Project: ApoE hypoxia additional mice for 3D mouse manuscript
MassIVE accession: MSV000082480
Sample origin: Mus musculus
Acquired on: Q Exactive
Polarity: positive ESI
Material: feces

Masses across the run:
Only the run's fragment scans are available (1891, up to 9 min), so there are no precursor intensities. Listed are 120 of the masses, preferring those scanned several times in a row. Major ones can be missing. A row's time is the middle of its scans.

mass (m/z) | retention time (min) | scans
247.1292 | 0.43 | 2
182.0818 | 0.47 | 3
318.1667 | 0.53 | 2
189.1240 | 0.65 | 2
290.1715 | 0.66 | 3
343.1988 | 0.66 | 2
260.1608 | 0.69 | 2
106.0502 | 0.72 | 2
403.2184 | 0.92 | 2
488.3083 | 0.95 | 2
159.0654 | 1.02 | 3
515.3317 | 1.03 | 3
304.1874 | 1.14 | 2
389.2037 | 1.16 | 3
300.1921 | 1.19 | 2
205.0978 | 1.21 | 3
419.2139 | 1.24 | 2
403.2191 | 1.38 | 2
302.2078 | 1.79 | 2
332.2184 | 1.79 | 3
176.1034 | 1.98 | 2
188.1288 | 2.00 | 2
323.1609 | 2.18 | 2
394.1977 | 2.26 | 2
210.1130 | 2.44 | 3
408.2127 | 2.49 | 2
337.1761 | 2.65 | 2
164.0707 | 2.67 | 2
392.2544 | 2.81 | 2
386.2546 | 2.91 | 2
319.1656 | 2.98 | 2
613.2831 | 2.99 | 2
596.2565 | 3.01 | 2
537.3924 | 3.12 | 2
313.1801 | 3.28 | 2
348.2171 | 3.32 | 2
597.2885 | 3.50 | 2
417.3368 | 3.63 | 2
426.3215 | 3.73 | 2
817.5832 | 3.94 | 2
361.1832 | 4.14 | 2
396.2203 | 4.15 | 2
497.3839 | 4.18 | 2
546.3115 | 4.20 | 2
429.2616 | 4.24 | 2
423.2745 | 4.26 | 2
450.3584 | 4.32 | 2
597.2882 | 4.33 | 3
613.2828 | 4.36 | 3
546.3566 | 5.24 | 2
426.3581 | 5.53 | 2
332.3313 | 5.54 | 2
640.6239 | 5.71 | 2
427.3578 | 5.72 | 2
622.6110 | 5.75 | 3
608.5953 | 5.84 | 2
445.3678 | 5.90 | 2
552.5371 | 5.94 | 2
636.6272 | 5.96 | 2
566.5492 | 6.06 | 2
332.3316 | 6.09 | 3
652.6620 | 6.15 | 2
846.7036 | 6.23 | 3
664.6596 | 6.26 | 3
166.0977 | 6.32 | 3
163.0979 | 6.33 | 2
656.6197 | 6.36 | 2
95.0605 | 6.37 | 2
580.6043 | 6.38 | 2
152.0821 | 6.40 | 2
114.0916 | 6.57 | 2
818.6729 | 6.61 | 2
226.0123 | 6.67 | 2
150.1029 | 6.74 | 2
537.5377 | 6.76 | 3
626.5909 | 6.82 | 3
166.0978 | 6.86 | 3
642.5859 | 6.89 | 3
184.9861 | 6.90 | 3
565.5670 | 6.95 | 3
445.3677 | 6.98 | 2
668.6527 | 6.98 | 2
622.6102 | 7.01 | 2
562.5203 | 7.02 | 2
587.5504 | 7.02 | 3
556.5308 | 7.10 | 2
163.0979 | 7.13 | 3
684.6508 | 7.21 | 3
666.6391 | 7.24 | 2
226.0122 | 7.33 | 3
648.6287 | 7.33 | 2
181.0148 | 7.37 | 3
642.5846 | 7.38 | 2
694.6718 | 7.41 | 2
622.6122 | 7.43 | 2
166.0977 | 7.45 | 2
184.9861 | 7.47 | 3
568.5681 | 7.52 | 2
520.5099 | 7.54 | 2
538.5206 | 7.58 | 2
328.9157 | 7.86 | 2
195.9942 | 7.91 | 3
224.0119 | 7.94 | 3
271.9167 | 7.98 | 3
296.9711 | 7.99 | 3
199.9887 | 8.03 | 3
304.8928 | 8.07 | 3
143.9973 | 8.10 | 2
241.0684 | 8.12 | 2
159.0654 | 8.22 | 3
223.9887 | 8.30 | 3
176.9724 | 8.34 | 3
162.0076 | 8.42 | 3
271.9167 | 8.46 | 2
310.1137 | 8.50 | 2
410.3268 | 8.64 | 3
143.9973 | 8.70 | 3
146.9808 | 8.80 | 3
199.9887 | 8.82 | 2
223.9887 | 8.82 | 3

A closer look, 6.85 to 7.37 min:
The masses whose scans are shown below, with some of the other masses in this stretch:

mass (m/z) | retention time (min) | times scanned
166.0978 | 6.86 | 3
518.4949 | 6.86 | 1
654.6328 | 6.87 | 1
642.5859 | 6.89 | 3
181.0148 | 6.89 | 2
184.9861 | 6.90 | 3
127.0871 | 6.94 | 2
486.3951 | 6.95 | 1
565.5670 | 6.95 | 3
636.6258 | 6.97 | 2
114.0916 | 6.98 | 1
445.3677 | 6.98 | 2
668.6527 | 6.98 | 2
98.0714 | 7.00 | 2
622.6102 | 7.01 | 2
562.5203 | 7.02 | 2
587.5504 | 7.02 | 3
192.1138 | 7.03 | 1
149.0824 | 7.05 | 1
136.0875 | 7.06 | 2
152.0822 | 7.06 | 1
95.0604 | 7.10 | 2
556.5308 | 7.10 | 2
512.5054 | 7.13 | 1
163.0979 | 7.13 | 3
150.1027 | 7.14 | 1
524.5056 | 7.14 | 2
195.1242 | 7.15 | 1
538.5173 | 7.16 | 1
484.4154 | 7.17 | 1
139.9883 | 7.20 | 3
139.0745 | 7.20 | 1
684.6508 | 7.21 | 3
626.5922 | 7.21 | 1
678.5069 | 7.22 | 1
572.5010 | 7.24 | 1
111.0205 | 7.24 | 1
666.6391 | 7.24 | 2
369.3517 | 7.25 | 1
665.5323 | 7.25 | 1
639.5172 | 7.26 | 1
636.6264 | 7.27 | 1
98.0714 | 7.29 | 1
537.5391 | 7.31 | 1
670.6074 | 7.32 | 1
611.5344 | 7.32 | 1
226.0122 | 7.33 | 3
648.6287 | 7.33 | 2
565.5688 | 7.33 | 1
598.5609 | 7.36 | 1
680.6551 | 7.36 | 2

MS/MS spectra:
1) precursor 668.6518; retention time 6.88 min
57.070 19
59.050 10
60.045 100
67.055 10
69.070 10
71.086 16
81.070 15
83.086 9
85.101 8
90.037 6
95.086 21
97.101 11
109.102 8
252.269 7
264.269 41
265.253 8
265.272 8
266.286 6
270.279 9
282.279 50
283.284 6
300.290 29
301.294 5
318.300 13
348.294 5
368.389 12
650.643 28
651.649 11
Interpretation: Likely the lipid Cer 42:0;O3 (C42H85NO4, [M+H]+).
Peak formulas, by exact mass:
- 57.070 C4H9+
- 59.050 C3H7O+
- 60.045 C2H6NO+
- 67.055 C5H7+
- 69.070 C5H9+
- 71.086 C5H11+
- 81.070 C6H9+
- 83.086 C6H11+
- 85.101 C6H13+
- 95.086 C7H11+
- 97.101 C7H13+
- 109.102 C8H13+
- 252.269 C17H34N+
- 264.269 C18H34N+
- 265.253 C18H33O+
- 266.286 C18H36N+
- 270.279 C17H36NO+
- 282.279 C18H36NO+
- 300.290 C18H38NO2+
- 318.300 C18H40NO3+
- 368.389 C24H50NO+

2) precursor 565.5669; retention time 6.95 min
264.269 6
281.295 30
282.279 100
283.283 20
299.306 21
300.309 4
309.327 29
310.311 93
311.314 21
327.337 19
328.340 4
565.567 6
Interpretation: [M+H]+ of C36H72N2O2; probably N-[2-(hexadecanoylamino)ethyl]octadecanamide, CCCCCCCCCCCCCCCCCC(=O)NCCNC(=O)CCCCCCCCCCCCCCC or a near isomer.
Peak formulas, by exact mass:
- 264.269 C18H34N+
- 281.295 C18H37N2+
- 282.279 C18H36NO+
- 299.306 C18H39N2O+
- 309.327 C20H41N2+
- 310.311 C20H40NO+
- 327.337 C20H43N2O+
- 565.567 C36H73N2O2+ (precursor)

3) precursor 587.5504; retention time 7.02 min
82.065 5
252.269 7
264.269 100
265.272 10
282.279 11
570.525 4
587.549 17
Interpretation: Appears at about the same time as scan 2, and together they fit one molecule, C36H72N2O2, as [M+H]+ there and [M+Na]+ here. Tentatively N-[2-(hexadecanoylamino)ethyl]octadecanamide, CCCCCCCCCCCCCCCCCC(=O)NCCNC(=O)CCCCCCCCCCCCCCC or a related isomer (C36H72N2O2, [M+Na]+). Another ion of the same compound would help confirm this.
Peak formulas, by exact mass:
- 82.065 C5H8N+
- 252.269 C17H34N+
- 264.269 C18H34N+
- 282.279 C18H36NO+
- 570.525 C36H69NNaO2+ (NH3 lost)
- 587.549 C36H72N2NaO2+ (precursor)

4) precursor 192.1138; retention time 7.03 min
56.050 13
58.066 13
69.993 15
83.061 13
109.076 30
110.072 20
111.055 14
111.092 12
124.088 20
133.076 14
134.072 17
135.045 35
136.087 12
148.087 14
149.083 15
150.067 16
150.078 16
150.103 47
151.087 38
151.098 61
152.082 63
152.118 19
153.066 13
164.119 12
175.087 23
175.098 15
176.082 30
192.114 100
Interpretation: Best ion formula, uncertain: C10H14N3O+. This spectrum alone may not be enough to confirm it.
Peak formulas, by exact mass:
- 56.050 C3H6N+
- 58.066 C3H8N+
- 83.061 C4H7N2+
- 109.076 C6H9N2+ (C4H5NO lost)
- 110.072 C5H8N3+ (C5H6O lost)
- 111.055 C5H7N2O+ (C5H7N lost)
- 111.092 C6H11N2+ (C4H3NO lost)
- 124.088 C6H10N3+ (C4H4O lost)
- 133.076 C8H9N2+ (C2H5NO lost)
- 134.072 C7H8N3+ (C3H6O lost)
- 136.087 C7H10N3+ (C3H4O lost)
- 148.087 C8H10N3+ (C2H4O lost)
- 150.067 C7H8N3O+ (C3H6 lost)
- 150.103 C8H12N3+ (C2H2O lost)
- 151.087 C8H11N2O+ (C2H3N lost)
- 152.082 C7H10N3O+ (C3H4 lost)
- 164.119 C9H14N3+ (CO lost)
- 175.087 C10H11N2O+ (NH3 lost)
- 176.082 C9H10N3O+ (CH4 lost)
- 192.114 C10H14N3O+ (precursor)

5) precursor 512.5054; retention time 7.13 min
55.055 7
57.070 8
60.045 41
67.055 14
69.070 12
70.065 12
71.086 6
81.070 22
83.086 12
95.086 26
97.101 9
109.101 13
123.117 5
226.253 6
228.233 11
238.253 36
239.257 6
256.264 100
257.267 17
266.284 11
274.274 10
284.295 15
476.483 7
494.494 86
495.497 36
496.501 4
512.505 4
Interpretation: A weak lead: Cer 32:0;O2, C32H65NO3, [M+H]+.
Peak formulas, by exact mass:
- 55.055 C4H7+
- 57.070 C4H9+
- 60.045 C2H6NO+
- 67.055 C5H7+
- 69.070 C5H9+
- 70.065 C4H8N+
- 71.086 C5H11+
- 81.070 C6H9+
- 83.086 C6H11+
- 95.086 C7H11+
- 97.101 C7H13+
- 109.101 C8H13+
- 123.117 C9H15+
- 226.253 C15H32N+
- 228.233 C14H30NO+
- 238.253 C16H32N+
- 256.264 C16H34NO+
- 266.284 C18H36N+
- 274.274 C16H36NO2+
- 284.295 C18H38NO+
- 476.483 C32H62NO+ (2 H2O lost)
- 494.494 C32H64NO2+ (H2O lost)
- 512.505 C32H66NO3+ (precursor)

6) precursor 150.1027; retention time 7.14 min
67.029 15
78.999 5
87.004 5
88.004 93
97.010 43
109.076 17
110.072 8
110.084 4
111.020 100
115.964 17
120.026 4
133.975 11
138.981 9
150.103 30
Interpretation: Best ion formula, uncertain: C8H12N3+. This spectrum alone may not be enough to confirm it. Much of the strong signal is not assigned to this ion.

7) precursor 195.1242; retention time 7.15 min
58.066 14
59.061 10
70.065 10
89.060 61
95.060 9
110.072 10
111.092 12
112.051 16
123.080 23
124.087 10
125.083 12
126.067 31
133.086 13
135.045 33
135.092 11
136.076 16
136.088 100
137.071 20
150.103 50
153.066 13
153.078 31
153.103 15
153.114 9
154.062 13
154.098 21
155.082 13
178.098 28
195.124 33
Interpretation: Best ion formula, uncertain: C9H15N4O+. Another ion of the same compound would help confirm this.
Peak formulas, by exact mass:
- 58.066 C3H8N+
- 59.061 C2H7N2+
- 70.065 C4H8N+
- 95.060 C5H7N2+
- 110.072 C5H8N3+ (C4H7NO lost)
- 111.092 C6H11N2+ (C3H4N2O lost)
- 112.051 C4H6N3O+ (C5H9N lost)
- 123.080 C6H9N3+•
- 124.087 C6H10N3+ (C3H5NO lost)
- 125.083 C5H9N4+ (C4H6O lost)
- 126.067 C5H8N3O+ (C4H7N lost)
- 135.092 C8H11N2+ (CH4N2O lost)
- 136.076 C8H10NO+ (CH5N3 lost)
- 136.088 C7H10N3+ (C2H5NO lost)
- 137.071 C7H9N2O+ (C2H6N2 lost)
- 150.103 C8H12N3+ (CH3NO lost)
- 153.078 C6H9N4O+ (C3H6 lost)
- 153.103 C8H13N2O+ (CH2N2 lost)
- 153.114 C7H13N4+ (C2H2O lost)
- 154.098 C7H12N3O+ (C2H3N lost)
- 178.098 C9H12N3O+ (NH3 lost)
- 195.124 C9H15N4O+ (precursor)

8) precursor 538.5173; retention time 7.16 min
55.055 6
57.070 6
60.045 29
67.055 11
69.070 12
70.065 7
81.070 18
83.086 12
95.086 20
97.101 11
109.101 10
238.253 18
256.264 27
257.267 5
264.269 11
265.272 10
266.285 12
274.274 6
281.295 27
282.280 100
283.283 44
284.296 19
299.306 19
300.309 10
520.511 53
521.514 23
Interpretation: Best ion formula, uncertain: C34H68NO3+. Another ion of the same compound would help confirm this.
Peak formulas, by exact mass:
- 55.055 C4H7+
- 57.070 C4H9+
- 60.045 C2H6NO+
- 67.055 C5H7+
- 69.070 C5H9+
- 70.065 C4H8N+
- 81.070 C6H9+
- 83.086 C6H11+
- 95.086 C7H11+
- 97.101 C7H13+
- 109.101 C8H13+
- 238.253 C16H32N+
- 256.264 C16H34NO+
- 264.269 C18H34N+
- 266.285 C18H36N+
- 274.274 C16H36NO2+
- 282.280 C18H36NO+
- 284.296 C18H38NO+
- 520.511 C34H66NO2+ (H2O lost)

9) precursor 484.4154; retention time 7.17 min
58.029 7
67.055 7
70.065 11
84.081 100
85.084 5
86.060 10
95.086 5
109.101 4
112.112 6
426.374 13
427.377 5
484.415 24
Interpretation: Tentatively CC(=O)OC1CCC2(C)C3=C(CCC2C1(C)C)C1(C)CCC(C(C)CCC2NC2(C)C)C1(C)CC3 (C32H53NO2, [M+H]+).
Peak formulas, by exact mass:
- 58.029 C2H4NO+
- 67.055 C5H7+
- 70.065 C4H8N+
- 84.081 C5H10N+
- 86.060 C4H8NO+
- 95.086 C7H11+
- 109.101 C8H13+
- 112.112 C7H14N+
- 426.374 C29H48NO+ (C3H6O lost)
- 484.415 C32H54NO2+ (precursor)
Structure candidates for C32H53NO2 [M+H]+, most likely first:
- CC(=O)OC1CCC2(C)C3=C(CCC2C1(C)C)C1(C)CCC(C(C)CCC2NC2(C)C)C1(C)CC3: 0.55
- something else: 0.45

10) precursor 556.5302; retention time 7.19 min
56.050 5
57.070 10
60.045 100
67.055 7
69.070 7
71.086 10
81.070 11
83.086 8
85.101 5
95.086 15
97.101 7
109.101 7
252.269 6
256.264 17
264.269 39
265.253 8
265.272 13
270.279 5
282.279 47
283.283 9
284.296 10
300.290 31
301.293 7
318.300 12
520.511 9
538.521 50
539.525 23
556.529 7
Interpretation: Likely the lipid Cer 34:0;O3 (C34H69NO4, [M+H]+).
Peak formulas, by exact mass:
- 56.050 C3H6N+
- 57.070 C4H9+
- 60.045 C2H6NO+
- 67.055 C5H7+
- 69.070 C5H9+
- 71.086 C5H11+
- 81.070 C6H9+
- 83.086 C6H11+
- 85.101 C6H13+
- 95.086 C7H11+
- 97.101 C7H13+
- 109.101 C8H13+
- 252.269 C17H34N+
- 256.264 C16H34NO+
- 264.269 C18H34N+
- 265.253 C18H33O+
- 270.279 C17H36NO+
- 282.279 C18H36NO+
- 284.296 C18H38NO+
- 300.290 C18H38NO2+
- 318.300 C18H40NO3+
- 520.511 C34H66NO2+ (2 H2O lost)
- 538.521 C34H68NO3+ (H2O lost)
- 556.529 C34H70NO4+ (precursor)

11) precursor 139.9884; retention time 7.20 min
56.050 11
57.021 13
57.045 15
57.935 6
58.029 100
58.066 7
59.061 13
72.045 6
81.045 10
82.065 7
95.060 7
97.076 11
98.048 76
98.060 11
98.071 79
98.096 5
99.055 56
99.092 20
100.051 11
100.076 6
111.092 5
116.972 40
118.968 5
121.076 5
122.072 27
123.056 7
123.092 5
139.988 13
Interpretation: No formula scored well. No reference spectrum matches.

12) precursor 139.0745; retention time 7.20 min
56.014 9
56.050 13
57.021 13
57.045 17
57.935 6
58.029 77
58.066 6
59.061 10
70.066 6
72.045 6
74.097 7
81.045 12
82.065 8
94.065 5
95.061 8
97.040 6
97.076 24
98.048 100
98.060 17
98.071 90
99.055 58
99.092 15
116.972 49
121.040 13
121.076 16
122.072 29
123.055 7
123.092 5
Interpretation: Small ions: 123.055 C6H7N2O+, 122.072 C6H8N3+, 99.055 C4H7N2O+, 98.071 C4H8N3+, 98.060 C5H8NO+, 97.076 C5H9N2+, 97.040 C4H5N2O+, 95.061 C5H7N2+, 94.065 C6H8N+, 82.065 C5H8N+, 81.045 C4H5N2+, 74.097 C4H12N+, 72.045 C3H6NO+, 70.066 C4H8N+, 59.061 C2H7N2+, 58.066 C3H8N+. No formula scored well. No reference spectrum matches.

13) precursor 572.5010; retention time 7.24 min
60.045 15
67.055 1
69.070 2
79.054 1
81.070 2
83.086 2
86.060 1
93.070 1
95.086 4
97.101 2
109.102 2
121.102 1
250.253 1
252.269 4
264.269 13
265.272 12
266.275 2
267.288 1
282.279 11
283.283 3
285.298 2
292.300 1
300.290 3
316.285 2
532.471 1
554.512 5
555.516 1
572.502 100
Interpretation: Likely the lipid Cer 35:2;O2 (C35H67NO3, [M+Na]+). Another ion of the same compound would help confirm this.
Peak formulas, by exact mass:
- 60.045 C2H6NO+
- 67.055 C5H7+
- 69.070 C5H9+
- 79.054 C6H7+
- 81.070 C6H9+
- 83.086 C6H11+
- 86.060 C4H8NO+
- 93.070 C7H9+
- 95.086 C7H11+
- 97.101 C7H13+
- 109.102 C8H13+
- 121.102 C9H13+
- 250.253 C17H32N+
- 252.269 C17H34N+
- 264.269 C18H34N+
- 282.279 C18H36NO+
- 292.300 C20H38N+
- 300.290 C18H38NO2+
- 316.285 C18H38NO3+
- 532.471 C32H63NNaO3+ (C3H4 lost)
- 572.502 C35H67NNaO3+ (precursor)

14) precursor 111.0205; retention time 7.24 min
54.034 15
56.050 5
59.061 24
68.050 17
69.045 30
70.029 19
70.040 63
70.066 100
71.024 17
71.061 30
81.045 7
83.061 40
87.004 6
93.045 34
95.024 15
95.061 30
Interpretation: Small ions: 95.024 C4H3N2O+, 71.024 C2H3N2O+. No formula scored well. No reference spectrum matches.

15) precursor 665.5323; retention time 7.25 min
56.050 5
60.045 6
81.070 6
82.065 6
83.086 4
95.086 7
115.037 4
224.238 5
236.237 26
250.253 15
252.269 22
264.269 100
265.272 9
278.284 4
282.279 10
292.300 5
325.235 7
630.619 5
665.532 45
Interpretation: Best ion formula, uncertain: C38H74NaO7+. A better scan would help confirm this. Much of the strong signal is not assigned to this ion.

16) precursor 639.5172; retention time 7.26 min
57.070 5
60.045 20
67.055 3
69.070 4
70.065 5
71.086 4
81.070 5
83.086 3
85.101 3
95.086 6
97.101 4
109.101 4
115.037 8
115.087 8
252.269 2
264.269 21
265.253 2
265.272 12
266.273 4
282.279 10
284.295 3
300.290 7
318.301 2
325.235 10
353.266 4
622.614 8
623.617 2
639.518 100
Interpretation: Small ions: 115.087 C5H11N2O+, 109.101 C8H13+, 97.101 C7H13+, 95.086 C7H11+, 85.101 C6H13+, 83.086 C6H11+, 81.070 C6H9+, 71.086 C5H11+, 70.065 C4H8N+, 69.070 C5H9+, 67.055 C5H7+, 60.045 C2H6NO+, 57.070 C4H9+. No formula scored well. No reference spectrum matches.

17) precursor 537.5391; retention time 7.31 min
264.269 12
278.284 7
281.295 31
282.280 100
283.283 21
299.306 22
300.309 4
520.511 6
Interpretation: Tentatively N-[2-(hexadecanoylamino)ethyl]hexadecanamide, CCCCCCCCCCCCCCCC(=O)NCCNC(=O)CCCCCCCCCCCCCCC or a related isomer (C34H68N2O2, [M+H]+).
Peak formulas, by exact mass:
- 264.269 C18H34N+
- 278.284 C19H36N+
- 281.295 C18H37N2+
- 282.280 C18H36NO+
- 299.306 C18H39N2O+
- 520.511 C34H66NO2+ (NH3 lost)

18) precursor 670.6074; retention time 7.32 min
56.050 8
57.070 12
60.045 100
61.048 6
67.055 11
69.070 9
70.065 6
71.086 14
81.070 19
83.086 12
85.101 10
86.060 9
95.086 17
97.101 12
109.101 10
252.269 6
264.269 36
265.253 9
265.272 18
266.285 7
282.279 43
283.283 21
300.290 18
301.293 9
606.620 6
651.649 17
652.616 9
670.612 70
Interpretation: Small ions: 109.101 C8H13+, 97.101 C7H13+, 95.086 C7H11+, 86.060 C4H8NO+, 85.101 C6H13+, 83.086 C6H11+, 81.070 C6H9+, 71.086 C5H11+, 70.065 C4H8N+, 69.070 C5H9+, 67.055 C5H7+, 60.045 C2H6NO+, 57.070 C4H9+, 56.050 C3H6N+. No formula scored well. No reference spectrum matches.

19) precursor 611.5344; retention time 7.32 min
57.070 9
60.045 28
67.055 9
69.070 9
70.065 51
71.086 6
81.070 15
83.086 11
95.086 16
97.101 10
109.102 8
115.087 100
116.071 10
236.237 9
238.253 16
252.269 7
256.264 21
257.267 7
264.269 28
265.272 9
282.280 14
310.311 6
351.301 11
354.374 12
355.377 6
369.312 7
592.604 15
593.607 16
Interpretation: Tentatively 5-amino-2-(9-tridecanoyloxyoctadecanoylamino)pentanoic acid, CCCCCCCCCCCCC(=O)OC(CCCCCCCCC)CCCCCCCC(=O)NC(CCCN)C(=O)O or a related isomer (C36H70N2O5, [M+H]+).
Peak formulas, by exact mass:
- 57.070 C4H9+
- 60.045 C2H6NO+
- 67.055 C5H7+
- 69.070 C5H9+
- 70.065 C4H8N+
- 71.086 C5H11+
- 81.070 C6H9+
- 83.086 C6H11+
- 95.086 C7H11+
- 97.101 C7H13+
- 109.102 C8H13+
- 115.087 C5H11N2O+
- 116.071 C5H10NO2+
- 236.237 C16H30N+
- 238.253 C16H32N+
- 252.269 C17H34N+
- 256.264 C16H34NO+
- 264.269 C18H34N+
- 282.280 C18H36NO+
- 310.311 C20H40NO+
- 351.301 C21H39N2O2+
- 354.374 C23H48NO+
- 369.312 C21H41N2O3+

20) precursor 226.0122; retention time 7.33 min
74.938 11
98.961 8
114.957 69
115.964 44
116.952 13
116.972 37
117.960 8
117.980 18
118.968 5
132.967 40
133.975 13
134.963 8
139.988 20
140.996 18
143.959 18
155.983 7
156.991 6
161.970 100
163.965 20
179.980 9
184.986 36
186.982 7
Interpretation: Reads as inorganic or metal-containing ion.

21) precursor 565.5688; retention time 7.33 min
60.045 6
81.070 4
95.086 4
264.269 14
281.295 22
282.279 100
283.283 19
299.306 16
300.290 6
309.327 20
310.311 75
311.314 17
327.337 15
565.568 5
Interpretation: [M+H]+ of C36H72N2O2; probably N-[2-(hexadecanoylamino)ethyl]octadecanamide, CCCCCCCCCCCCCCCCCC(=O)NCCNC(=O)CCCCCCCCCCCCCCC or a near isomer.
Peak formulas, by exact mass:
- 60.045 C2H6NO+
- 81.070 C6H9+
- 95.086 C7H11+
- 264.269 C18H34N+
- 281.295 C18H37N2+
- 282.279 C18H36NO+
- 299.306 C18H39N2O+
- 300.290 C18H38NO2+
- 309.327 C20H41N2+
- 310.311 C20H40NO+
- 327.337 C20H43N2O+
- 565.568 C36H73N2O2+ (precursor)

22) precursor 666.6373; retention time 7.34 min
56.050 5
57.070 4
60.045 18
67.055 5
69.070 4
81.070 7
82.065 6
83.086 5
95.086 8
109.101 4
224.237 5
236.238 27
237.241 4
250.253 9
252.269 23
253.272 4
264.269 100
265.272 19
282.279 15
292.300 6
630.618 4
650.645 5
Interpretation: Best ion formula, uncertain: C42H84NO4+. A better scan would help confirm this.
Peak formulas, by exact mass:
- 56.050 C3H6N+
- 57.070 C4H9+
- 60.045 C2H6NO+
- 67.055 C5H7+
- 69.070 C5H9+
- 81.070 C6H9+
- 82.065 C5H8N+
- 83.086 C6H11+
- 95.086 C7H11+
- 109.101 C8H13+
- 224.237 C15H30N+
- 236.238 C16H30N+
- 250.253 C17H32N+
- 252.269 C17H34N+
- 264.269 C18H34N+
- 282.279 C18H36NO+
- 292.300 C20H38N+
- 630.618 C42H80NO2+ (2 H2O lost)

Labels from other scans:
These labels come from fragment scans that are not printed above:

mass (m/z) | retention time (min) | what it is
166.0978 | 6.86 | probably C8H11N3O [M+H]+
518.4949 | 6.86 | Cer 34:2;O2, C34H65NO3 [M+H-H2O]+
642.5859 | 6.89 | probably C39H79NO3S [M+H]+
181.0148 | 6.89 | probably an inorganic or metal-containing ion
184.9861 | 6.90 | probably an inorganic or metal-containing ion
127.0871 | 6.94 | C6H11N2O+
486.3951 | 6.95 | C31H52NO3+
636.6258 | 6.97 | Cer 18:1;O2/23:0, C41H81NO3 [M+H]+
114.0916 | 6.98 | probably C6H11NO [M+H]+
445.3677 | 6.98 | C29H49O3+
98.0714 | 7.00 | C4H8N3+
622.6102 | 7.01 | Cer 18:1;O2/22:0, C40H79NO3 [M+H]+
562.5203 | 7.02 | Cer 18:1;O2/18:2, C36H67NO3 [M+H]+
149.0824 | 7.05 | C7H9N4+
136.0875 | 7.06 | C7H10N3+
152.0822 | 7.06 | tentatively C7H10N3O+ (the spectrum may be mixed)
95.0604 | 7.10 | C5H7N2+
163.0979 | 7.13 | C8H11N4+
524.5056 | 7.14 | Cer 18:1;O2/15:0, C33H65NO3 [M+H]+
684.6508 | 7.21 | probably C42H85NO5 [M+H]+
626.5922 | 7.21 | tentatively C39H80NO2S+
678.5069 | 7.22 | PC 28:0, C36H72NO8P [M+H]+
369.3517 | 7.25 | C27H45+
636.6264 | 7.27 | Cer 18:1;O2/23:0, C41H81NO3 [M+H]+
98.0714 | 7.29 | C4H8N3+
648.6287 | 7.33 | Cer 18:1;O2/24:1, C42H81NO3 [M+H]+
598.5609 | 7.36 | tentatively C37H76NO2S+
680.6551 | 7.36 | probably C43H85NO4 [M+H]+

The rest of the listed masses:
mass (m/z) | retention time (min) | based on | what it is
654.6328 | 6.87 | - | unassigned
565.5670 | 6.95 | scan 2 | likely N-[2-(hexadecanoylamino)ethyl]octadecanamide or an isomer, C36H72N2O2 [M+H]+, usually a lab contaminant
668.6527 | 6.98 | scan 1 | likely Cer 42:0;O3, C42H85NO4 [M+H]+
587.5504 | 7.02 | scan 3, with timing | probably [M+Na]+ of the molecule that gives 565.5670 (likely N-[2-(hexadecanoylamino)ethyl]octadecanamide or an isomer), usually a lab contaminant
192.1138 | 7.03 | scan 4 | tentatively C10H14N3O+
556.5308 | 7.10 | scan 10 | likely Cer 34:0;O3, C34H69NO4 [M+H]+
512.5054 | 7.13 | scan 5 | tentatively Cer 32:0;O2, C32H65NO3 [M+H]+
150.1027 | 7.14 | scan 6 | tentatively C8H12N3+ (the spectrum may be mixed)
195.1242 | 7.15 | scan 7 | tentatively C9H15N4O+
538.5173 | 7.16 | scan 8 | tentatively C34H68NO3+
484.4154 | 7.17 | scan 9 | tentatively CC(=O)OC1CCC2(C)C3=C(CCC2C1(C)C)C1(C)CCC(C(C)CCC2NC2(C)C)C1(C)CC3, C32H53NO2 [M+H]+
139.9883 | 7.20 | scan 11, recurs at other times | unassigned (perhaps background, or a peak's tail)
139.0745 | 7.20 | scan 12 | unassigned
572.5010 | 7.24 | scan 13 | likely Cer 35:2;O2, C35H67NO3 [M+Na]+
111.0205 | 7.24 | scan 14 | unassigned
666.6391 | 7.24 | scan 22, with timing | probably [M+H-H2O]+ of the molecule that gives 684.6508 (C42H85NO5)
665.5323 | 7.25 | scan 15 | tentatively C38H74NaO7+ (the spectrum may be mixed)
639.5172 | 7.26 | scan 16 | unassigned
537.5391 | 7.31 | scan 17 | tentatively N-[2-(hexadecanoylamino)ethyl]hexadecanamide or an isomer, C34H68N2O2 [M+H]+, usually a lab contaminant
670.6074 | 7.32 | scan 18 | unassigned
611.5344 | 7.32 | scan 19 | tentatively 5-amino-2-(9-tridecanoyloxyoctadecanoylamino)pentanoic acid or an isomer, C36H70N2O5 [M+H]+
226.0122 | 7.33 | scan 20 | probably an inorganic or metal-containing ion
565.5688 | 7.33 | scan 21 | likely N-[2-(hexadecanoylamino)ethyl]octadecanamide or an isomer, C36H72N2O2 [M+H]+, usually a lab contaminant

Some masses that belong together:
- At 6.95 min, 2 masses probably come from one molecule, likely N-[2-(hexadecanoylamino)ethyl]octadecanamide or an isomer (C36H72N2O2), usually a lab contaminant: 565.5670 [M+H]+ and 587.5504 [M+Na]+.
- At 7.21 min, 2 masses probably come from one molecule, C42H85NO5: 684.6508 [M+H]+ and 666.6391 [M+H-H2O]+.